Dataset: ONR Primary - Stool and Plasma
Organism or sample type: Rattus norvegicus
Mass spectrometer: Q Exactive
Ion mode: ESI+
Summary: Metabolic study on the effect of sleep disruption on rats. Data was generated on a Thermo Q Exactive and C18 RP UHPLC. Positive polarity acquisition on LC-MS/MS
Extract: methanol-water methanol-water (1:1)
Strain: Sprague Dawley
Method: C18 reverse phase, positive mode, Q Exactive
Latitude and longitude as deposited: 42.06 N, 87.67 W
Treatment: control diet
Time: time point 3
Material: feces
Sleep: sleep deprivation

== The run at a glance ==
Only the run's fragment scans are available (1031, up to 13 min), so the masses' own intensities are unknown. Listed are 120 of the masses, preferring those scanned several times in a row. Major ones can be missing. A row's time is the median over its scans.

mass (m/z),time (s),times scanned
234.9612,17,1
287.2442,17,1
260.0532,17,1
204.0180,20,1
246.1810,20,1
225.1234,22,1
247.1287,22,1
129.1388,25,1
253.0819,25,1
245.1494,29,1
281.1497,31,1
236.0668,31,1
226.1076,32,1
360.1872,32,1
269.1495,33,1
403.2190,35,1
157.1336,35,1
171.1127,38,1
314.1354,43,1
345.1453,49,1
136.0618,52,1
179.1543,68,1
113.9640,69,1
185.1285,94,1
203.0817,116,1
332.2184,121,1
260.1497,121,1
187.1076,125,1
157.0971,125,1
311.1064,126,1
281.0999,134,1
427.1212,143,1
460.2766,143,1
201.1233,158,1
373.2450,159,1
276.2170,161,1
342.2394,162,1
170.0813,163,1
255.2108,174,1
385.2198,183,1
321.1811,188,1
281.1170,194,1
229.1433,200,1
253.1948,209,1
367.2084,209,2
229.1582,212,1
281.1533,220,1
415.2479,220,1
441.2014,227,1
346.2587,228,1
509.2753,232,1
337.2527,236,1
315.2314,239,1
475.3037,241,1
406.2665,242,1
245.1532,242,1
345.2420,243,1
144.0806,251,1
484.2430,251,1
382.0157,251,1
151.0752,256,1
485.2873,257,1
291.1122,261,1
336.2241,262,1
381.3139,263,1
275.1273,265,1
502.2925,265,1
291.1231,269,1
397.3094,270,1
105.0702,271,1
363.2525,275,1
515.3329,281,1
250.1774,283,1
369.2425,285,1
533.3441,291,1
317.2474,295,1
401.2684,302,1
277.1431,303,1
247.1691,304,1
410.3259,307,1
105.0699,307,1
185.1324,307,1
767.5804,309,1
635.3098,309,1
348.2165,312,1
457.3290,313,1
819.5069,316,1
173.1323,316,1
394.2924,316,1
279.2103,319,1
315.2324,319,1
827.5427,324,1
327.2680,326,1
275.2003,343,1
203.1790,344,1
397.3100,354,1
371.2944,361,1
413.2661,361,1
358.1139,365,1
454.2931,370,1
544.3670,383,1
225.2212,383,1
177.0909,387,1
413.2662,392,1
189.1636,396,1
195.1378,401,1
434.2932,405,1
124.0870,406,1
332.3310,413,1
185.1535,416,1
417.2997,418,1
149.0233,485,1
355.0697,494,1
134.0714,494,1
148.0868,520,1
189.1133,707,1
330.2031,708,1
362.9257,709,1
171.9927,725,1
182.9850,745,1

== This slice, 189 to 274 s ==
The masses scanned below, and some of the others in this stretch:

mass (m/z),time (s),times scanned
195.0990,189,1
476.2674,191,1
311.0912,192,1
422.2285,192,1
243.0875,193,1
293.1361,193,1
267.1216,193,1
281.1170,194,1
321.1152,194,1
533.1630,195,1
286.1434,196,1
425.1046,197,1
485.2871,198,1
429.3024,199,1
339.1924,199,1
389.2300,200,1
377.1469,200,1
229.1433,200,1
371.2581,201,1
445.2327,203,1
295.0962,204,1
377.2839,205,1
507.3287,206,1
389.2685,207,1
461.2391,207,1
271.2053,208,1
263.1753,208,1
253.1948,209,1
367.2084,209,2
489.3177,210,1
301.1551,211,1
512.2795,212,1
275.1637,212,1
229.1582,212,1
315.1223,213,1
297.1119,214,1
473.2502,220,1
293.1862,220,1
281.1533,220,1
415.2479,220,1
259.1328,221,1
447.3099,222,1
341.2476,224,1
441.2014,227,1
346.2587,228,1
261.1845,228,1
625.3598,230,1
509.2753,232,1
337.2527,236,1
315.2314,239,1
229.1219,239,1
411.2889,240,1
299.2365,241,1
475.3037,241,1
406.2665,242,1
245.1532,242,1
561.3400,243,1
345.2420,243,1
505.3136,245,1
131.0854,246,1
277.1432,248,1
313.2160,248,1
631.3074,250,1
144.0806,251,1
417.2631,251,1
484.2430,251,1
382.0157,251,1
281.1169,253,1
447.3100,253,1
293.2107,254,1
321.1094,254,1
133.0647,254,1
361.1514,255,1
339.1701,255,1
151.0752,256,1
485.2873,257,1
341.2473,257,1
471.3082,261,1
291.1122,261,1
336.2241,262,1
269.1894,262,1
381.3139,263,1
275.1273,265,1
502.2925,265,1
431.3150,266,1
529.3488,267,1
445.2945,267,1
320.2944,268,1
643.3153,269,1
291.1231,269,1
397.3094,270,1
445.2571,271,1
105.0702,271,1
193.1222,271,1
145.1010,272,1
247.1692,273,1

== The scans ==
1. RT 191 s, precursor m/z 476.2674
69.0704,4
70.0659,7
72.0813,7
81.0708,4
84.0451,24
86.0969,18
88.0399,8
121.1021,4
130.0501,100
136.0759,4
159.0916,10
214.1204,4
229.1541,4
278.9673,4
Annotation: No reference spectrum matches. No confident formula. Fragments with one fitting formula: 159.0916 C10H11N2+, 130.0501 C5H8NO3+, 88.0399 C3H6NO2+, 86.0969 C5H12N+, 84.0451 C4H6NO+. Often a marker: 86.0969 (leucine or isoleucine immonium), 84.0451 (glutamate or glutamine fragment); isomers are possible.

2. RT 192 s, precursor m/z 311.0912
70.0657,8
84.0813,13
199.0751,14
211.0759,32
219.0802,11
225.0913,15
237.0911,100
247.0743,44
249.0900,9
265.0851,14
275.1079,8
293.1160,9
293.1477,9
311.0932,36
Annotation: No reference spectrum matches. Ranked ion formulas (unconfirmed): C10H19N2O7S+ 0.50. The first would be C10H18N2O7S as [M+H]+. Precursor loses C2H2O3 to 237.0911, C3H2O3 to 225.0913. Fragments with one fitting formula: 84.0813 C5H10N+, 70.0657 C4H8N+.

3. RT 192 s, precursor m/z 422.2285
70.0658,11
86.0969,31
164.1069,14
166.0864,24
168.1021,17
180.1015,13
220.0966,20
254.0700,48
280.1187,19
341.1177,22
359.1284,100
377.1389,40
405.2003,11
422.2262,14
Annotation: Tentative composition C21H32N3O6+. A better scan would help confirm this. Much of the strong signal is not assigned to this ion.

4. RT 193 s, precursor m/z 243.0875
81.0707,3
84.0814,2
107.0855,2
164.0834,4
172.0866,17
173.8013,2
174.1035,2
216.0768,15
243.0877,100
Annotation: Assigned ions: 216.0768 C11H10N3O2+, 172.0866 C10H10N3+. Likely lumichrome, Cc1cc2nc3[nH]c(=O)[nH]c(=O)c3nc2cc1C (C12H10N4O2, [M+H]+).
Chance of each structure for C12H10N4O2 [M+H]+:
lumichrome, Cc1cc2nc3[nH]c(=O)[nH]c(=O)c3nc2cc1C, p=87%
something else, p=13%

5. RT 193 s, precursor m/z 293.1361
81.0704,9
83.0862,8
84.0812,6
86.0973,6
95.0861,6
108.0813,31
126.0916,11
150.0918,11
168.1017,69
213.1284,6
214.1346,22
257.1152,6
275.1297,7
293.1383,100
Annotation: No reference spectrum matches. No confident formula. Fragments with one fitting formula: 150.0918 C9H12NO+, 126.0916 C7H12NO+, 108.0813 C7H10N+, 83.0862 C6H11+, 81.0704 C6H9+.

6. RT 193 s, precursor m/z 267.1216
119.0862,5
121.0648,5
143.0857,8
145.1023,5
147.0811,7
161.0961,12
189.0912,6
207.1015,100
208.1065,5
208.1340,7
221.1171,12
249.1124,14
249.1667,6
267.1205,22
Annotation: Tentative composition C14H19O5+. This ion alone may not settle the call.

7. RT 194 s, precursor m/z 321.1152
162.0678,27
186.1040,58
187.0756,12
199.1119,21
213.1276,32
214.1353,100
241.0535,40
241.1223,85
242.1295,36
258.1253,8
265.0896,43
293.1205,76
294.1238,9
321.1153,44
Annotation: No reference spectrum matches. Ranked ion formulas (unconfirmed): C17H21O4S+ 0.63. If C17H21O4S+: fragments: 293.1205 C16H21O3S+, 241.1223 C16H17O2+. Precursor loses CO to 293.1205.

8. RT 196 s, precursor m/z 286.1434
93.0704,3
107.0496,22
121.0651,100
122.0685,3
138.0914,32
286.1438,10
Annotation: Peaks explained: 138.0914 C8H12NO+, 121.0651 C8H9O+. Likely 3-(4-hydroxyphenyl)-N-[2-(4-hydroxyphenyl)ethyl]propanamide, O=C(CCc1ccc(O)cc1)NCCc1ccc(O)cc1 (C17H19NO3, [M+H]+).
Chance of each structure for C17H19NO3 [M+H]+:
3-(4-hydroxyphenyl)-N-[2-(4-hydroxyphenyl)ethyl]propanamide, O=C(CCc1ccc(O)cc1)NCCc1ccc(O)cc1, p=72%
something else, p=28%

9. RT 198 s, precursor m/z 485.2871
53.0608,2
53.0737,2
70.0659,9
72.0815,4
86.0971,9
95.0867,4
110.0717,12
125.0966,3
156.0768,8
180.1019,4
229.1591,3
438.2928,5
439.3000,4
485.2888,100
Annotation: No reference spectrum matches. No confident formula. Fragments with one fitting formula: 156.0768 C6H10N3O2+, 110.0717 C5H8N3+, 86.0971 C5H12N+, 72.0815 C4H10N+, 70.0659 C4H8N+. Often a marker: 110.0717 (histidine immonium), 86.0971 (leucine or isoleucine immonium), 70.0659 (proline immonium); isomers are possible.

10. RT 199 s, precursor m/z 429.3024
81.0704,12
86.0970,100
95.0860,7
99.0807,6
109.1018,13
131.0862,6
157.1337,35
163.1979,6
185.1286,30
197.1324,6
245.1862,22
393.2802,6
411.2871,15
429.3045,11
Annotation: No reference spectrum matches. No confident formula. Fragments with one fitting formula: 157.1337 C8H17N2O+, 109.1018 C8H13+, 95.0860 C7H11+, 86.0970 C5H12N+, 81.0704 C6H9+. Often a marker: 86.0970 (leucine or isoleucine immonium); isomers are possible.

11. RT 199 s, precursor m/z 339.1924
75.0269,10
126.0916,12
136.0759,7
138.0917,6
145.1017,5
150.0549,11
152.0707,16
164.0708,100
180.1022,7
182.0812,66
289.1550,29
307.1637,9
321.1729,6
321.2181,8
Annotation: The ion is C20H28NaO3+. This ion alone may not settle the call. Much of the strong signal is not assigned to this ion.

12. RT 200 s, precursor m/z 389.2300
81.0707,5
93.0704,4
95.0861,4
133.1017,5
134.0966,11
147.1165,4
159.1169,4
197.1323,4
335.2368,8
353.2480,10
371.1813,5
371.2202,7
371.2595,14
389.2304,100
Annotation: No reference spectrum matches. No confident formula. Precursor loses H2O to 371.2202. Fragments with one fitting formula: 159.1169 C12H15+, 134.0966 C9H12N+, 133.1017 C10H13+, 95.0861 C7H11+, 81.0707 C6H9+.

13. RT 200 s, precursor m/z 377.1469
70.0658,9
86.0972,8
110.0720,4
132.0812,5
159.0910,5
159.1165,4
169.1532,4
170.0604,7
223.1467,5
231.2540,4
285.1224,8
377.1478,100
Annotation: [M+Na]+ of C20H22N2O4; best candidate, uncertain: COc1cc(CCC(=O)NCCc2c[nH]c3ccc(O)cc23)ccc1O. This ion alone may not settle the call.

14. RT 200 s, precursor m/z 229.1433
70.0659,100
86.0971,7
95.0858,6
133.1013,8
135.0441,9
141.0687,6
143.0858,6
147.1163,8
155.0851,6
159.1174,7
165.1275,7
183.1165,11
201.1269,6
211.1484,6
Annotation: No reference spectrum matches. No confident formula. Fragments with one fitting formula: 165.1275 C11H17O+, 95.0858 C7H11+, 86.0971 C5H12N+, 70.0659 C4H8N+. Often a marker: 70.0659 (proline immonium); isomers are possible.

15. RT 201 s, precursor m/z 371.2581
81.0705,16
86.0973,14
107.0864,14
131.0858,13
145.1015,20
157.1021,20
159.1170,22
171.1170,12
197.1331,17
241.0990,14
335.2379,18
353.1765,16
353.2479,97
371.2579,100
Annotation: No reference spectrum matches. No confident formula. Precursor loses H2O to 353.2479, 2 H2O to 335.2379. Fragments with one fitting formula: 159.1170 C12H15+, 157.1021 C12H13+, 145.1015 C11H13+, 107.0864 C8H11+, 81.0705 C6H9+.

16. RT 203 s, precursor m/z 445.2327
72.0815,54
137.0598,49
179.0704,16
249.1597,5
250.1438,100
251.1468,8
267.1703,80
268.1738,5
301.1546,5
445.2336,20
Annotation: Peaks explained: 267.1703 C14H23N2O3+, 250.1438 C14H20NO3+. [M+H]+ of C24H32N2O6; best candidate, uncertain: JBIR-94, COc1cc(CCC(=O)NCCCCNC(=O)CCc2ccc(O)c(OC)c2)ccc1O. Class: Phenols.
Chance of each structure for C24H32N2O6 [M+H]+:
JBIR-94, COc1cc(CCC(=O)NCCCCNC(=O)CCc2ccc(O)c(OC)c2)ccc1O, p=70%
something else, p=30%

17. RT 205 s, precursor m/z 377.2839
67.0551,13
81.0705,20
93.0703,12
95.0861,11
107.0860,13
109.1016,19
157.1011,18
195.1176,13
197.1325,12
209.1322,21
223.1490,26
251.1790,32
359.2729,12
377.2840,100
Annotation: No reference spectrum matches. No confident formula. Fragments with one fitting formula: 157.1011 C12H13+, 109.1016 C8H13+, 107.0860 C8H11+, 93.0703 C7H9+, 81.0705 C6H9+.

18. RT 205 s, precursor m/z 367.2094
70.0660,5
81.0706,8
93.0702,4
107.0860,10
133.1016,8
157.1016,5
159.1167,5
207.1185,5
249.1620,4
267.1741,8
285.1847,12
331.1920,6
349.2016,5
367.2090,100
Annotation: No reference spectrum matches. No confident formula. Fragments with one fitting formula: 159.1167 C12H15+, 157.1016 C12H13+, 133.1016 C10H13+, 107.0860 C8H11+, 81.0706 C6H9+.

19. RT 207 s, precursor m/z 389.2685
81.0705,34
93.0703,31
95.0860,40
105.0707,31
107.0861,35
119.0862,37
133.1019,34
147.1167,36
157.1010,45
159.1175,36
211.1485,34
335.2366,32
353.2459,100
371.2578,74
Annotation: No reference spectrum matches. No confident formula. Precursor loses 3 H2O to 335.2366. Fragments with one fitting formula: 159.1175 C12H15+, 157.1010 C12H13+, 147.1167 C11H15+, 119.0862 C9H11+, 95.0860 C7H11+.

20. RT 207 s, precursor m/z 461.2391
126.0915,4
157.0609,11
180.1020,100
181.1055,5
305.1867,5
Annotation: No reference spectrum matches. Ranked ion formulas (unconfirmed): C23H33N4O6+ 0.33. Fragments with one fitting formula: 157.0609 C6H9N2O3+.

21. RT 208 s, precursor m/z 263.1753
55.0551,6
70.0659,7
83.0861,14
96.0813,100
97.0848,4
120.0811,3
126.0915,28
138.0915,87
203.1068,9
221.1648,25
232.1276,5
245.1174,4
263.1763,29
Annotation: Fragments: 138.0915 C8H12NO+, 96.0813 C6H10N+. Tentative composition C15H23N2O2+.

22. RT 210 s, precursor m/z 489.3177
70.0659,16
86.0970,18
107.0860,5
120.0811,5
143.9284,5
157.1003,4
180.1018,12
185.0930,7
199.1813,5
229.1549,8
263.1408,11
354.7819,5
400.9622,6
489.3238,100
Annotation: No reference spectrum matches. No confident formula. Fragments with one fitting formula: 120.0811 C8H10N+, 107.0860 C8H11+, 86.0970 C5H12N+. Often a marker: 120.0811 (phenylalanine immonium), 86.0970 (leucine or isoleucine immonium); isomers are possible.

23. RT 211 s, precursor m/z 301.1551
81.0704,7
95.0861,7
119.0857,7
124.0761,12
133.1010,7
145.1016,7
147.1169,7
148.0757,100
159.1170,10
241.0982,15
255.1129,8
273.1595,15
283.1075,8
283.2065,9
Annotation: Tentative composition C17H21N2O3+. A better scan would help confirm this.

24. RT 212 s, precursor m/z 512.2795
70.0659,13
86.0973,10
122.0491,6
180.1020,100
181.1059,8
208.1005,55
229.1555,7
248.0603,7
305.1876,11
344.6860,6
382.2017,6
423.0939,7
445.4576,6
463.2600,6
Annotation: Fragments: 208.1005 C8H18NO3S+, 180.1020 C10H14NO2+, 70.0659 C4H8N+. Tentative composition C25H42N3O6S+.

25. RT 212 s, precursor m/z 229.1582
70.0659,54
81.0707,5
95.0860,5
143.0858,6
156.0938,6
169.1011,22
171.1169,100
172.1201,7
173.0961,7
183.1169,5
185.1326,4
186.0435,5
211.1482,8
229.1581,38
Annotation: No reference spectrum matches. No confident formula. Fragments with one fitting formula: 171.1169 C13H15+, 169.1011 C13H13+, 143.0858 C11H11+.

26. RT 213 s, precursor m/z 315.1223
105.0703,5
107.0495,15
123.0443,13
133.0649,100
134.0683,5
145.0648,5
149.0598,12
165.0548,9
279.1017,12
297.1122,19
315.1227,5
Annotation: Peaks explained: 297.1122 C18H17O4+, 133.0649 C9H9O+, 107.0495 C7H7O+. C18H19O5+; most likely C18H18O5 as [M+H]+. No structure assigned. Class: Furanoid lignans.
Chance of each structure for C18H18O5 [M+H]+:
5-Hydroxyenterolactone, O=C1OCC(Cc2cccc(O)c2)C1Cc1cc(O)cc(O)c1, p=26%
4'-Hydroxyenterolactone, O=C1OCC(Cc2ccc(O)c(O)c2)C1Cc1cccc(O)c1, p=10%
4-Hydroxyenterolactone, O=C1OCC(Cc2cccc(O)c2)C1Cc1ccc(O)c(O)c1, p=8%
6'-Hydroxyenterolactone, O=C1OCC(Cc2cc(O)ccc2O)C1Cc1cccc(O)c1, p=4%
6-Hydroxyenterolactone, O=C1OCC(Cc2cccc(O)c2)C1Cc1cc(O)ccc1O, p=4%
something else, p=48%

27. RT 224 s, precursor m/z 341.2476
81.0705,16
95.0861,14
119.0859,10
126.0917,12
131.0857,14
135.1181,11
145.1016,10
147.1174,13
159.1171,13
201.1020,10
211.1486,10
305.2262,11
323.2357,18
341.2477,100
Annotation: Fragments: 131.0857 C10H11+, 95.0861 C7H11+, 81.0705 C6H9+. The ion is C23H33O2+.

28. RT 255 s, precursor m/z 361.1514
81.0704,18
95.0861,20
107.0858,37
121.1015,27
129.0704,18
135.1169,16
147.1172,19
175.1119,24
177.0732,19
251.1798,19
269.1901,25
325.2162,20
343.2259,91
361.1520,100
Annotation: C20H22N2NaO3+; most likely C20H22N2O3 as [M+Na]+. No structure assigned. This ion alone may not settle the call.

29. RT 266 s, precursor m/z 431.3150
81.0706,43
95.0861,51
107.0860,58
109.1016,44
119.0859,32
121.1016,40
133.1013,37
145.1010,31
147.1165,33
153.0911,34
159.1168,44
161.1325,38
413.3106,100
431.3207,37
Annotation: Peaks explained: 107.0860 C8H11+, 95.0861 C7H11+. The ion is C27H43O4+. Class: Steroids and steroid derivatives.

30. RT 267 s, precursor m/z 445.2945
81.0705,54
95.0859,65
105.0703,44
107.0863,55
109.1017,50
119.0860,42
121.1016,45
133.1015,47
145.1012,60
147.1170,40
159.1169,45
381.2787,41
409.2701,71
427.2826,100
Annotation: Assigned product ions: 145.1012 C11H13+, 133.1015 C10H13+, 109.1017 C8H13+, 107.0863 C8H11+, 95.0859 C7H11+, 81.0705 C6H9+. The ion is C27H41O5+.

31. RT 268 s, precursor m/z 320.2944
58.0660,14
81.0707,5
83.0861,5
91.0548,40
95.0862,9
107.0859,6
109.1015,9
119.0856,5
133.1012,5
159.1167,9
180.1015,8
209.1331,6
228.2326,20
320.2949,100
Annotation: [M]+ of C21H38NO; probably benzyl-(12-hydroxydodecyl)-dimethylazanium, C[N+](C)(CCCCCCCCCCCCO)Cc1ccccc1 or a near isomer. Class: Benzene and substituted derivatives. A better scan would help confirm this.

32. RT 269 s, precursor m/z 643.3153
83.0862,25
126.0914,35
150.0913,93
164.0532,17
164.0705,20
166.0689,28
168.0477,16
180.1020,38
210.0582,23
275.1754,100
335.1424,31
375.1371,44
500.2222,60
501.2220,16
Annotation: Assigned product ions: 500.2222 C26H34N3O5S+, 375.1371 C19H23N2O4S+, 275.1754 C16H23N2O2+, 150.0913 C9H12NO+. C33H47N4O7S+; most likely C33H46N4O7S as [M+H]+. No structure assigned.

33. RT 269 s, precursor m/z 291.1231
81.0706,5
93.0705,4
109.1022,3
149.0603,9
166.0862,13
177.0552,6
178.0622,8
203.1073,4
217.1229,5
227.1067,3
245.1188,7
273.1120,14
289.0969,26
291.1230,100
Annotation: Likely metal adduct ion.

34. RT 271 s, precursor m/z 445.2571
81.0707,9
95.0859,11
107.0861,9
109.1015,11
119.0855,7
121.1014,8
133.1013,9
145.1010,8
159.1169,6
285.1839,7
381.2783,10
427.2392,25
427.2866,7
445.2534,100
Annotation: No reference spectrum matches. No confident formula. Fragments with one fitting formula: 133.1013 C10H13+, 109.1015 C8H13+, 107.0861 C8H11+, 95.0859 C7H11+, 81.0707 C6H9+.

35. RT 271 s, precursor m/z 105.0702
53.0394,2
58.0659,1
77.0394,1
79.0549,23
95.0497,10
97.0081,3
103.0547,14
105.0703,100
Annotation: Fragment formulas: 79.0549 C6H7+, 53.0394 C4H5+. The ion is C8H9+.

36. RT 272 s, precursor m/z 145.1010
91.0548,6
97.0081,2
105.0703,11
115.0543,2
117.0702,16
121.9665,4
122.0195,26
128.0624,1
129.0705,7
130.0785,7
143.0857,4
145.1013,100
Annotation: Peaks explained: 129.0705 C10H9+, 117.0702 C9H9+, 105.0703 C8H9+. The ion is C11H13+.
Chance of each structure for C11H14O [M+H-H2O]+:
4-methyl-1,2,3,4-tetrahydronaphthalen-1-ol, CC1CCC(O)c2ccccc21, p=4%
1-methyl-3,4-dihydro-2H-naphthalen-1-ol, CC1(O)CCCc2ccccc21, p=4%
2,2-dimethyl-1,3-dihydroinden-1-ol, CC1(C)Cc2ccccc2C1O, p=3%
something else, p=89%

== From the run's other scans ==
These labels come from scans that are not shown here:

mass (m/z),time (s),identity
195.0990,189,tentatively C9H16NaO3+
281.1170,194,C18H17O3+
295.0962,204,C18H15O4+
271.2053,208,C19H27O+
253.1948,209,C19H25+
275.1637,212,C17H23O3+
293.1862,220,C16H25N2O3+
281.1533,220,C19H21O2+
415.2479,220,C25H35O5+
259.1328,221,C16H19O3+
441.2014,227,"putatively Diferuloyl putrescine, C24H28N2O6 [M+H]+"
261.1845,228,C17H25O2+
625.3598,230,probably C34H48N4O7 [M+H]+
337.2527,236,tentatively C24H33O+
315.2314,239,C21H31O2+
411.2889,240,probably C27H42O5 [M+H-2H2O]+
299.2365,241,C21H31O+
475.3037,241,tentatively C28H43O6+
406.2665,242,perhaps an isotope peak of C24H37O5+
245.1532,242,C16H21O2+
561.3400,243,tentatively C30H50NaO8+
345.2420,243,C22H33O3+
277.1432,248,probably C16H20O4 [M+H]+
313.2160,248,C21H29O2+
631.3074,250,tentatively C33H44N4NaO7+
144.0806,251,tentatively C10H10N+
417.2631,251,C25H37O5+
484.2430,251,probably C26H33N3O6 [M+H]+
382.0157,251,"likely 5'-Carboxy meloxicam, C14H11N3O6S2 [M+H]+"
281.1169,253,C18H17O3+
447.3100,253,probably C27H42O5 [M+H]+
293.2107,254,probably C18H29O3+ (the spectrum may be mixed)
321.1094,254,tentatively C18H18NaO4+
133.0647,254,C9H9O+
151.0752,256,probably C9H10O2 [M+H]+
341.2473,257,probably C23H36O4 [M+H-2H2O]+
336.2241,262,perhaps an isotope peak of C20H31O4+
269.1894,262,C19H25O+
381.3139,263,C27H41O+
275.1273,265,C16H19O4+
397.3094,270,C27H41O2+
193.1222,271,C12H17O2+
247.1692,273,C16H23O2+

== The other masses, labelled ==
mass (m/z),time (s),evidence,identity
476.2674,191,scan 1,unlabelled
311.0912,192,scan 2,unlabelled
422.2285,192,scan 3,tentatively C21H32N3O6+ (the spectrum may be mixed)
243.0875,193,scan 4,"likely lumichrome, C12H10N4O2 [M+H]+"
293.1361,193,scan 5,unlabelled
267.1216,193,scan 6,tentatively C14H19O5+
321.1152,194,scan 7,unlabelled
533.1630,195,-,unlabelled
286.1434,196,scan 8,"likely 3-(4-hydroxyphenyl)-N-[2-(4-hydroxyphenyl)ethyl]propanamide, C17H19NO3 [M+H]+"
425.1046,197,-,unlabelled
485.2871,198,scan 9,unlabelled
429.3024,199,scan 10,unlabelled
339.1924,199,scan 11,probably C20H28NaO3+ (the spectrum may be mixed)
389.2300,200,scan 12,unlabelled
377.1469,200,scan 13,"tentatively COc1cc(CCC(=O)NCCc2c[nH]c3ccc(O)cc23)ccc1O, C20H22N2O4 [M+Na]+"
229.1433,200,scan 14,unlabelled
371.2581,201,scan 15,unlabelled
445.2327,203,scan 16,"tentatively JBIR-94, C24H32N2O6 [M+H]+"
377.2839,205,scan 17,unlabelled
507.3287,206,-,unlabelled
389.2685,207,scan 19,unlabelled
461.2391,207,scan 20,unlabelled
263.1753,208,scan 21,tentatively C15H23N2O2+
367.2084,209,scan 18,unlabelled
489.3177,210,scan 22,unlabelled
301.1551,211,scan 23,tentatively C17H21N2O3+
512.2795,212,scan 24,tentatively C25H42N3O6S+
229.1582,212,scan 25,unlabelled
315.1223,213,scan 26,probably C18H18O5 [M+H]+
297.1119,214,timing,probably [M+H-H2O]+ of the molecule that gives 315.1223 (C18H18O5)
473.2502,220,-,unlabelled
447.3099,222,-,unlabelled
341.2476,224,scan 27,C23H33O2+
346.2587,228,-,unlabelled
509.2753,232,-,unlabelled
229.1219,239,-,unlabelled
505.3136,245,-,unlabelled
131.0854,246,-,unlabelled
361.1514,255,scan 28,probably C20H22N2O3 [M+Na]+
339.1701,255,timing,probably [M+H]+ of the molecule that gives 361.1514 (C20H22N2O3)
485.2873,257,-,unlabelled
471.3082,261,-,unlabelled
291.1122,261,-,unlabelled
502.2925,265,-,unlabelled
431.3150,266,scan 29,C27H43O4+
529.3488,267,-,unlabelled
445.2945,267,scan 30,C27H41O5+
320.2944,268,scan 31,"likely benzyl-(12-hydroxydodecyl)-dimethylazanium or an isomer, C21H38NO [M]+, usually a lab contaminant"
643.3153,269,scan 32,probably C33H46N4O7S [M+H]+
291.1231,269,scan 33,probably a metal adduct ion
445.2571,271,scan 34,unlabelled
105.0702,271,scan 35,probably C8H9+
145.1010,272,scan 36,C11H13+

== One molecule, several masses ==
- At 213 s, 2 masses probably come from one molecule, C18H18O5: 315.1223 [M+H]+ and 297.1119 [M+H-H2O]+.
- At 255 s, 2 masses probably come from one molecule, C20H22N2O3: 361.1514 [M+Na]+ and 339.1701 [M+H]+.